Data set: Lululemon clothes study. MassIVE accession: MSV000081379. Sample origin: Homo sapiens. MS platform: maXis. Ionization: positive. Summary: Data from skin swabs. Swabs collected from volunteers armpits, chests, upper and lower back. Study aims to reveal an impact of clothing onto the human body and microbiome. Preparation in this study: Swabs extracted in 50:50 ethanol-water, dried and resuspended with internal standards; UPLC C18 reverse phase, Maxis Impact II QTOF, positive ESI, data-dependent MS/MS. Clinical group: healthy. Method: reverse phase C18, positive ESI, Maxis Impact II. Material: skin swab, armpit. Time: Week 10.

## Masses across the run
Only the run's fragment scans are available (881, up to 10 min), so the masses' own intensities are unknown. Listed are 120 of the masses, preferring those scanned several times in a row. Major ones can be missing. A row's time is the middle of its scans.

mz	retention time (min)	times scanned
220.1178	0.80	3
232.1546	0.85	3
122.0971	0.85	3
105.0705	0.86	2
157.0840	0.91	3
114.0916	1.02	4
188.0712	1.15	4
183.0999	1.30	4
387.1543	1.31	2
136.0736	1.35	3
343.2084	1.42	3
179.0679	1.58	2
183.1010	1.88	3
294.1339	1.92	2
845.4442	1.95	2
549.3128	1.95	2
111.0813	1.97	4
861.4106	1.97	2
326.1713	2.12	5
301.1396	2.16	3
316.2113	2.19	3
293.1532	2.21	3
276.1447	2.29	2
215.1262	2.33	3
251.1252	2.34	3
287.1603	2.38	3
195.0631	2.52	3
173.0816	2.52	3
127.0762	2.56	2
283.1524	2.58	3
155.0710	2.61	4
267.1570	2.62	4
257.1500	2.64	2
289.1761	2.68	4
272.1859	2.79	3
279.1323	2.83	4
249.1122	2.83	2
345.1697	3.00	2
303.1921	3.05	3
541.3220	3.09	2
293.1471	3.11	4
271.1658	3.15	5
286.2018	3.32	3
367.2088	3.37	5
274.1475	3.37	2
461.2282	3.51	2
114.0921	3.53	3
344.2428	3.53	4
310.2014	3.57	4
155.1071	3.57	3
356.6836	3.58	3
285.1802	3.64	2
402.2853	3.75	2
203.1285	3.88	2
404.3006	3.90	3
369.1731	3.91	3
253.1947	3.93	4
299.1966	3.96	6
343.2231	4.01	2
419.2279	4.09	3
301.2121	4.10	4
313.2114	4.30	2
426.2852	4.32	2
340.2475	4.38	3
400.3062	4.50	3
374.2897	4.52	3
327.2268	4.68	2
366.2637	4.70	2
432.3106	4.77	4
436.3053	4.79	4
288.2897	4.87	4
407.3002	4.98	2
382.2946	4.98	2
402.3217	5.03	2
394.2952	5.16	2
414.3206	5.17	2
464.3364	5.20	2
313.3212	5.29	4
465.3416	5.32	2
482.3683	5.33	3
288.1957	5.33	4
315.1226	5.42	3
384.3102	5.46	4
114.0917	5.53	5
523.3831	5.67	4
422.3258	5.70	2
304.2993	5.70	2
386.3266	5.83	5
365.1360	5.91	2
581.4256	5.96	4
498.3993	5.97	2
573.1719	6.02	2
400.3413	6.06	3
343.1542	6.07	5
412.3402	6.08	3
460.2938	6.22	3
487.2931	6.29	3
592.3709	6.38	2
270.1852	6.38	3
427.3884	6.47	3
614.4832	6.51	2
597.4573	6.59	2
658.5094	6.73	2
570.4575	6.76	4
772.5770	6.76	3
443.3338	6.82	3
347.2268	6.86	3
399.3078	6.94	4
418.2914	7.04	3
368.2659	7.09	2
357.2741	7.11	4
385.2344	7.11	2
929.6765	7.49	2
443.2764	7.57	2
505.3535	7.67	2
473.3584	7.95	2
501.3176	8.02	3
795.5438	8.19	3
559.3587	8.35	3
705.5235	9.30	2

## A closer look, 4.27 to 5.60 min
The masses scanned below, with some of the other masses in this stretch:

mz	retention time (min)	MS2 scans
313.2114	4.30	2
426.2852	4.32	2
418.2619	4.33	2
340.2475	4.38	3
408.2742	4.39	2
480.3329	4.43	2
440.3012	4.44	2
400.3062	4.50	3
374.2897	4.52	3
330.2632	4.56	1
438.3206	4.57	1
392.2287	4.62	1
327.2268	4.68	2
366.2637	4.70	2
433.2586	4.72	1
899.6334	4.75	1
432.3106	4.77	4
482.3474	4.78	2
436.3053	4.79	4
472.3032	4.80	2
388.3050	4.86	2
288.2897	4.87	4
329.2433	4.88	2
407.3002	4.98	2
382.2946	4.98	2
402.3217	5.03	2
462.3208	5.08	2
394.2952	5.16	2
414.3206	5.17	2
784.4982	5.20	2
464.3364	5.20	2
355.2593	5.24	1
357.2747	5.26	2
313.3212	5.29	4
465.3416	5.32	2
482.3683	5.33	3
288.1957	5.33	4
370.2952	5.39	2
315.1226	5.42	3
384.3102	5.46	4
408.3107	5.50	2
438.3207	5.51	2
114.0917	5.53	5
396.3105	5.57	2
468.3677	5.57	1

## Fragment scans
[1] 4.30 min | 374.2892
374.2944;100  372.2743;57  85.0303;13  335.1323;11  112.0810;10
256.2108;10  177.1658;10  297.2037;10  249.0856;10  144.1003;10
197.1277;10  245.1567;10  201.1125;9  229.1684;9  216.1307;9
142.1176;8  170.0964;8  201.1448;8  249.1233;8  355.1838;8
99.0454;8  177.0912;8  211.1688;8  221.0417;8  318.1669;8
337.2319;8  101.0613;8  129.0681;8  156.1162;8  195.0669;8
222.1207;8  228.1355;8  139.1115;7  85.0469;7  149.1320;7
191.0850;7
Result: Small ions: 85.0303 C4H5O2+. Candidate ion formulas, none certain: C20H40NO5+, score 0.41.

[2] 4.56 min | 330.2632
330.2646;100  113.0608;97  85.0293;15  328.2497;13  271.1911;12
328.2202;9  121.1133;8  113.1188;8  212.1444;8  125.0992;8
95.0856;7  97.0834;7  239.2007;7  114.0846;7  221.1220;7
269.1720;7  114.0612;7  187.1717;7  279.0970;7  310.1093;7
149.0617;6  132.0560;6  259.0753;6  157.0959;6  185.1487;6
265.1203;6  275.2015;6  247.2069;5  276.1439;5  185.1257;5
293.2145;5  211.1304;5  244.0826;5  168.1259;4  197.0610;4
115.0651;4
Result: Ion formula probably C18H36NO4+. (p = 0.81).
Fragment ions:
  85.0293 C4H5O2+
  95.0856 C7H11+
  113.0608 C6H9O2+
  239.2007 C15H27O2+
  247.2069 C17H27O+
  271.1911 C15H27O4+
  330.2646 precursor

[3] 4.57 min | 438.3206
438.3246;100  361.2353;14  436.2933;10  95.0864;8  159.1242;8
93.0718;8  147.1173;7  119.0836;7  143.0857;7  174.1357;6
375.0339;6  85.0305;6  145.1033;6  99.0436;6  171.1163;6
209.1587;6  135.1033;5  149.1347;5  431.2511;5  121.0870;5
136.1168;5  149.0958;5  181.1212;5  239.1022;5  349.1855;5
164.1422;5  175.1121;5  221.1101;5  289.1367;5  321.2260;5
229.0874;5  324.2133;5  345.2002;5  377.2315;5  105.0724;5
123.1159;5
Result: Ion formula probably C25H44NO5+.

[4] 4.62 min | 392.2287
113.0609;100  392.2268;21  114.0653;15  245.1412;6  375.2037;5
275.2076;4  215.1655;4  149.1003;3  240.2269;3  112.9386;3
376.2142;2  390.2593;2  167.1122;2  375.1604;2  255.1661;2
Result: Unassigned.

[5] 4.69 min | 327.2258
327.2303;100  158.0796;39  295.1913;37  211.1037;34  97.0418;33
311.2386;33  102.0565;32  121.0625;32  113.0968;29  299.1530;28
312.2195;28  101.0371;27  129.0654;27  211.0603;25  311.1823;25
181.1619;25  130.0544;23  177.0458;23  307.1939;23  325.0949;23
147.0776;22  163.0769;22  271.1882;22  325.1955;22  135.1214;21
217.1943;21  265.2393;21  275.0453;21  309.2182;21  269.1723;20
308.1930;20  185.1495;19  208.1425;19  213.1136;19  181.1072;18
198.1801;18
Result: Ion formula probably C17H31N2O4+. This scan alone may not settle the call.

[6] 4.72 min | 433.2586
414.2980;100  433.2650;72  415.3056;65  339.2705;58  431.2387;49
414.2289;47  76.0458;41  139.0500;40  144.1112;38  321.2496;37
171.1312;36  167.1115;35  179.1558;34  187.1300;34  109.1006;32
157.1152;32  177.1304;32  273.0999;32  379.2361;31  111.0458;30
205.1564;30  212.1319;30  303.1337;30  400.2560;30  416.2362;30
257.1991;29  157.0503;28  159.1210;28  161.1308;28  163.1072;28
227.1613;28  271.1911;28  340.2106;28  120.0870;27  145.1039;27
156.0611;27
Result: Precursor loses NH3 to 416.2362. Small ions: 111.0458 C6H7O2+.

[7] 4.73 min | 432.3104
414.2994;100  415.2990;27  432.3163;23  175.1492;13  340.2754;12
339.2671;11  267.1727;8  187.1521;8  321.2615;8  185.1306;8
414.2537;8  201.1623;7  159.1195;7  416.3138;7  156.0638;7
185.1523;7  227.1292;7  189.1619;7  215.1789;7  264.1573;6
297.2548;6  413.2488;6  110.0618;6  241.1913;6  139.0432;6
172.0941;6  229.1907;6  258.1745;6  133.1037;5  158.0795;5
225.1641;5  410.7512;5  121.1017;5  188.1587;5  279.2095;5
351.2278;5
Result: Ion formula C26H42NO4+; adduct and structure open. May be an in-source fragment. (p = 0.99).
Fragment ions:
  110.0618 C6H8NO+
  121.1017 C9H13+
  156.0638 C7H10NO3+
  158.0795 C7H12NO3+
  175.1492 C13H19+
  185.1306 C14H17+
  185.1523 C11H21O2+
  189.1619 C14H21+
  201.1623 C15H21+
  215.1789 C16H23+
  225.1641 C17H21+
  227.1292 C12H19O4+
  264.1573 C15H22NO3+
  297.2548 C22H33+
  321.2615 C24H33+
  339.2671 C24H35O+
  351.2278 C24H31O2+
  414.2994 C26H40NO3+

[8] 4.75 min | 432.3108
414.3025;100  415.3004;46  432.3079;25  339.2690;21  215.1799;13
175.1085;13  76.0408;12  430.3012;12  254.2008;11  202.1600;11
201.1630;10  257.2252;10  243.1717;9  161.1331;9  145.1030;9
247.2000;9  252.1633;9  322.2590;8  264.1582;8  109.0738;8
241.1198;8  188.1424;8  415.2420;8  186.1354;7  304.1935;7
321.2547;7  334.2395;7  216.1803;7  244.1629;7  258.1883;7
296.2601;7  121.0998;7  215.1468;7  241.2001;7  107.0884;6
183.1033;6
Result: Ion formula C26H42NO4+; adduct and structure open. May be an in-source fragment. (p = 0.96).
Fragment ions:
  76.0408 C2H6NO2+
  121.0998 C9H13+
  145.1030 C11H13+
  161.1331 C12H17+
  183.1033 C10H15O3+
  188.1424 C13H18N+
  201.1630 C15H21+
  202.1600 C14H20N+
  215.1799 C16H23+
  243.1717 C17H23O+
  257.2252 C19H29+
  258.1883 C17H24NO+
  264.1582 C15H22NO3+
  296.2601 C18H34NO2+
  304.1935 C18H26NO3+
  321.2547 C24H33+
  334.2395 C20H32NO3+
  339.2690 C24H35O+
  414.3025 C26H40NO3+

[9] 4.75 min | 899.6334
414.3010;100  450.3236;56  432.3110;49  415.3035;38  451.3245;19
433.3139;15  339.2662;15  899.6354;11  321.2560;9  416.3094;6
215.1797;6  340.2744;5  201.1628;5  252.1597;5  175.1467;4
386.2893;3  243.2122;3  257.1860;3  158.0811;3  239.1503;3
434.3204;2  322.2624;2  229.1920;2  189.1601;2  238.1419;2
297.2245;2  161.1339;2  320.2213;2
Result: Ion formula C52H87N2O10+; adduct and structure open. (p = 1.00).
Fragment ions:
  175.1467 C13H19+
  201.1628 C15H21+
  215.1797 C16H23+
  252.1597 C14H22NO3+
  414.3010 C26H40NO3+
  432.3110 C26H42NO4+
  450.3236 C26H44NO5+
  899.6354 precursor

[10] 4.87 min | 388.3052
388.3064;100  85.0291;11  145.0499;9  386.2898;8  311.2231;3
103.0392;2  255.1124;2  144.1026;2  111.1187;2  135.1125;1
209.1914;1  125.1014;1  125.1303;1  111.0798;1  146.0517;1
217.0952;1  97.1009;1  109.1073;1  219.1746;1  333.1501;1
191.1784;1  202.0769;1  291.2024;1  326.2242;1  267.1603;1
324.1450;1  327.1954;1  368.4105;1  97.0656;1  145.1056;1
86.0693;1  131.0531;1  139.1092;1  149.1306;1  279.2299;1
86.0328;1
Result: [M+H]+ of CAR 14:0;O, C21H41NO5 (rule-based lipid annotation). Only the carbons, unsaturation and extra oxygens of the chain are known.
Fragment ions:
  85.0291 C4H5O2+
  97.0656 C6H9O+
  97.1009 C7H13+
  103.0392 C4H7O3+
  111.0798 C7H11O+
  111.1187 C8H15+
  144.1026 C7H14NO2+
  145.0499 C6H9O4+
  191.1784 C14H23+
  209.1914 C14H25O+
  279.2299 C18H31O2+
  311.2231 C18H31O4+
  388.3064 precursor

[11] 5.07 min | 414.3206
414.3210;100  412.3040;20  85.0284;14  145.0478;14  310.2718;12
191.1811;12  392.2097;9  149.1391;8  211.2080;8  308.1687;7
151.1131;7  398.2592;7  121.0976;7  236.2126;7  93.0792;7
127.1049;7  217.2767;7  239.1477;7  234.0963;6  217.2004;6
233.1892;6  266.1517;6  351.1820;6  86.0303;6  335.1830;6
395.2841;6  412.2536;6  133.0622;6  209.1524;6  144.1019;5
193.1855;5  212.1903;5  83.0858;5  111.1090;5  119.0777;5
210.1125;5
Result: Level 3: CAR 16:1;O | C23H43NO5 | [M+H]+.
Fragment ions:
  83.0858 C6H11+
  85.0284 C4H5O2+
  144.1019 C7H14NO2+
  145.0478 C6H9O4+
  151.1131 C10H15O+
  191.1811 C14H23+
  209.1524 C13H21O2+
  210.1125 C11H16NO3+
  211.2080 C14H27O+
  310.2718 C19H36NO2+
  414.3210 precursor

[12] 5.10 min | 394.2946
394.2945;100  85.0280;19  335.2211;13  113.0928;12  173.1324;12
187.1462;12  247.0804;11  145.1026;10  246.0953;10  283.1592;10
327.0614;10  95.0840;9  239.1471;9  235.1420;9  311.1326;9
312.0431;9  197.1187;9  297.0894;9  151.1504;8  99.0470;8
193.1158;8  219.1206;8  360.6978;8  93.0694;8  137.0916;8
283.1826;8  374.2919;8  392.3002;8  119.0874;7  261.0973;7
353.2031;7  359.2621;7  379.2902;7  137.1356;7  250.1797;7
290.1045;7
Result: Ion formula probably C23H40NO4+.

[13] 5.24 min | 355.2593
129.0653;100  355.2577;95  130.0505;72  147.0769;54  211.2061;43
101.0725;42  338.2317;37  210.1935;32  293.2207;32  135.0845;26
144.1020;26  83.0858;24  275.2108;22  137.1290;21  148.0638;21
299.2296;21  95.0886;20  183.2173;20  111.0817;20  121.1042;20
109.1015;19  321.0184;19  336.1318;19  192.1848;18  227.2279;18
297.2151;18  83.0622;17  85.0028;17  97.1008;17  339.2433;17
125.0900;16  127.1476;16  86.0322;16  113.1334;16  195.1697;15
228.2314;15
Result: A weak lead: FA 14:1 amide of glutamine, C19H34N2O4, [M+H]+. (p = 0.58).
Fragment ions:
  83.0622 C4H7N2+
  83.0858 C6H11+
  85.0028 C2HN2O2+
  97.1008 C7H13+
  101.0725 C4H9N2O+
  109.1015 C8H13+
  111.0817 C7H11O+
  113.1334 C8H17+
  127.1476 C9H19+
  129.0653 C5H9N2O2+
  130.0505 C5H8NO3+
  144.1020 C7H14NO2+
  147.0769 C5H11N2O3+
  211.2061 C14H27O+
  228.2314 C14H30NO+
  275.2108 C17H27N2O+
  293.2207 C17H29N2O2+
  297.2151 C16H29N2O3+
  299.2296 C16H31N2O3+
  338.2317 C19H32NO4+
  355.2577 precursor

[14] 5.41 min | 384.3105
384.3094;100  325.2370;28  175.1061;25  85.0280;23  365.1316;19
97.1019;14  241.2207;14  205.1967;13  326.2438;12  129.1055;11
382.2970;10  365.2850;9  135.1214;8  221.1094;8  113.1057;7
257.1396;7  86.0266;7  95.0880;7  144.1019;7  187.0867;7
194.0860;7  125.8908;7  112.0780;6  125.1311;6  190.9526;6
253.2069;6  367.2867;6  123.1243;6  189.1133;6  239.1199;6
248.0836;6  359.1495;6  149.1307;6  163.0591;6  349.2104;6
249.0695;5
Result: Level 3: CAR 15:1 | C22H41NO4 | [M+H]+.
Fragment ions:
  85.0280 C4H5O2+
  97.1019 C7H13+
  125.1311 C9H17+
  144.1019 C7H14NO2+
  149.1307 C11H17+
  189.1133 C9H17O4+
  205.1967 C15H25+
  325.2370 C19H33O4+
  367.2867 C22H39O4+
  384.3094 precursor

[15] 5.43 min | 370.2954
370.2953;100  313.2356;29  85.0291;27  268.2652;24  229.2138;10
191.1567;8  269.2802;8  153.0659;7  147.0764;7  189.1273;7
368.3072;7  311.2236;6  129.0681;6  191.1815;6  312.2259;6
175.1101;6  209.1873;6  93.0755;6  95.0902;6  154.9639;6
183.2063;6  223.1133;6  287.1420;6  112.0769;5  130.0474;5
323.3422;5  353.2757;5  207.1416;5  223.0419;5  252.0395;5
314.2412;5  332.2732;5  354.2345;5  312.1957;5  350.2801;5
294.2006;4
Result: acylcarnitine; CAR 14:1; C21H39NO4; [M+H]+.
Fragment ions:
  85.0291 C4H5O2+
  112.0769 C6H10NO+
  129.0681 C10H9+
  175.1101 C12H15O+
  189.1273 C13H17O+
  191.1815 C14H23+
  229.2138 C14H29O2+
  268.2652 C17H34NO+
  311.2236 C18H31O4+
  313.2356 C18H33O4+
  370.2953 precursor

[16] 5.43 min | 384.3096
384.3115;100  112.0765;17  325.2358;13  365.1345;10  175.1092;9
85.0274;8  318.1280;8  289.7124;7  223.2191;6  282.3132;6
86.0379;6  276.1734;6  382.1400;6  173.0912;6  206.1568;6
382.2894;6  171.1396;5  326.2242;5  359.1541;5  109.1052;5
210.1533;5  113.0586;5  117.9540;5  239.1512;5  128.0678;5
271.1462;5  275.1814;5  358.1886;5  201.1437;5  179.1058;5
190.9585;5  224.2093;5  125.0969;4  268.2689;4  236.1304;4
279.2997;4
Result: acylcarnitine; CAR 15:1; C22H41NO4; [M+H]+.
Fragment ions:
  85.0274 C4H5O2+
  112.0765 C6H10NO+
  113.0586 C6H9O2+
  125.0969 C8H13O+
  171.1396 C10H19O2+
  179.1058 C11H15O2+
  282.3132 C19H40N+
  325.2358 C19H33O4+
  384.3115 precursor

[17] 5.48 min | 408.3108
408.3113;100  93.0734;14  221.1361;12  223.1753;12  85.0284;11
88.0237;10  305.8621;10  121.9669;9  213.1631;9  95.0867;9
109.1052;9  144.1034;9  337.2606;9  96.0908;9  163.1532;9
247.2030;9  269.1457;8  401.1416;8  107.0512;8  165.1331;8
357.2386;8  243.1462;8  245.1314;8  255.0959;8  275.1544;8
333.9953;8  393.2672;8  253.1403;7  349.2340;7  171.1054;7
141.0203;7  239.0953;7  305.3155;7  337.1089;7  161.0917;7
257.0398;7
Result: Fragments are those of a acylcarnitine. Mass fits CAR 17:3, C24H41NO4, as [M+H]+.
Fragment ions:
  85.0284 C4H5O2+
  95.0867 C7H11+
  144.1034 C7H14NO2+
  213.1631 C16H21+
  247.2030 C17H27O+
  349.2340 C21H33O4+
  408.3113 precursor

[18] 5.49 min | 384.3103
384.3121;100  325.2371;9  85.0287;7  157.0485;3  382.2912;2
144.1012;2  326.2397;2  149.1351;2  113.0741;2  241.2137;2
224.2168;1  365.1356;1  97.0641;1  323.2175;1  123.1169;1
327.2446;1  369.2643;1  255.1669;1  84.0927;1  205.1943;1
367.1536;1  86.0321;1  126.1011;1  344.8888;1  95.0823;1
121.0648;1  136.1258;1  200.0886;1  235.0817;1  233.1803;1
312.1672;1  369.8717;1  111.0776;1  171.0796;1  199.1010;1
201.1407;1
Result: [M+H]+ of CAR 15:1, C22H41NO4 (rule-based lipid annotation).
Fragment ions:
  85.0287 C4H5O2+
  97.0641 C6H9O+
  121.0648 C8H9O+
  123.1169 C9H15+
  144.1012 C7H14NO2+
  157.0485 C7H9O4+
  171.0796 C12H11O+
  205.1943 C15H25+
  241.2137 C15H29O2+
  325.2371 C19H33O4+
  384.3121 precursor

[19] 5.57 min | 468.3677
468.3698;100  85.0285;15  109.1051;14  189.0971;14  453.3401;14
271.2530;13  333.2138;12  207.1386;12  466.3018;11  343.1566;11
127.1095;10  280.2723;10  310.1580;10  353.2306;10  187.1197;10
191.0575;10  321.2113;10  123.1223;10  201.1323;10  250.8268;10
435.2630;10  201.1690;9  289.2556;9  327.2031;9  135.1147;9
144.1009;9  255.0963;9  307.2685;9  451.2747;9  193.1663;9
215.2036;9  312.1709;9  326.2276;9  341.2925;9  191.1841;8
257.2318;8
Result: [M+H]+ of CAR 20:2;O, C27H49NO5 (rule-based lipid annotation).
Fragment ions:
  85.0285 C4H5O2+
  144.1009 C7H14NO2+
  207.1386 C13H19O2+
  289.2556 C20H33O+
  353.2306 C20H33O5+
  468.3698 precursor

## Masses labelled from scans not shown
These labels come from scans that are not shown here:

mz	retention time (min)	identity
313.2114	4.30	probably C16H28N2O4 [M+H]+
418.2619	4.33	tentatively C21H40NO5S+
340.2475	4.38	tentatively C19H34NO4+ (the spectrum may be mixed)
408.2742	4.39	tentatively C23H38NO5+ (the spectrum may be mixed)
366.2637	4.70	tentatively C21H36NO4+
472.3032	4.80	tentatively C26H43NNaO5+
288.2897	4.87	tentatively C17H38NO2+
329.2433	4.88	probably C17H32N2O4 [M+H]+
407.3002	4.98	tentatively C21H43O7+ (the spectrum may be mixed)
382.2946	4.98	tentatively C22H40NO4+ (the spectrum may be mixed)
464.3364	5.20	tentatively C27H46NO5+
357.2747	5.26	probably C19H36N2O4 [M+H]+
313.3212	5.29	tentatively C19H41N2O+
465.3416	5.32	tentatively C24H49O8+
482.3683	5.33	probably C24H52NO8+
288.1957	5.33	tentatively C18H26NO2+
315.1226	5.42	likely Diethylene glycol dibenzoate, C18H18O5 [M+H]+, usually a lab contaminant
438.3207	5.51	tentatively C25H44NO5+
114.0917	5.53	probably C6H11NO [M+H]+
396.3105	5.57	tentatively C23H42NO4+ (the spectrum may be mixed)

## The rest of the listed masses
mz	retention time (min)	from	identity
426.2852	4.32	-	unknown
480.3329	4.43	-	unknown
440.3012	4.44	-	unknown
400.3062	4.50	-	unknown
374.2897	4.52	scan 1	unknown
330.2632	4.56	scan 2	tentatively C18H36NO4+
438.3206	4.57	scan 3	tentatively C25H44NO5+
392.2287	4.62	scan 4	unknown
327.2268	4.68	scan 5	tentatively C17H31N2O4+
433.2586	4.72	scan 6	unknown
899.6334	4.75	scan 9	C52H87N2O10+
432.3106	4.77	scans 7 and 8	C26H42NO4+
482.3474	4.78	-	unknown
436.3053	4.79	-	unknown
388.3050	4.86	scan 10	CAR 14:0;O, C21H41NO5 [M+H]+
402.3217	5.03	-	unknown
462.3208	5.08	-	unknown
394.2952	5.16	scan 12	tentatively C23H40NO4+
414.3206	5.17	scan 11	CAR 16:1;O, C23H43NO5 [M+H]+
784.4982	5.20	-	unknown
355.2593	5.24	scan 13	tentatively FA 14:1 amide of glutamine, C19H34N2O4 [M+H]+
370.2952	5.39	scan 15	CAR 14:1, C21H39NO4 [M+H]+
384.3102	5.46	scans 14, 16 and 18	CAR 15:1, C22H41NO4 [M+H]+
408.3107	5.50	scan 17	CAR 17:3, C24H41NO4 [M+H]+
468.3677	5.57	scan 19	CAR 20:2;O, C27H49NO5 [M+H]+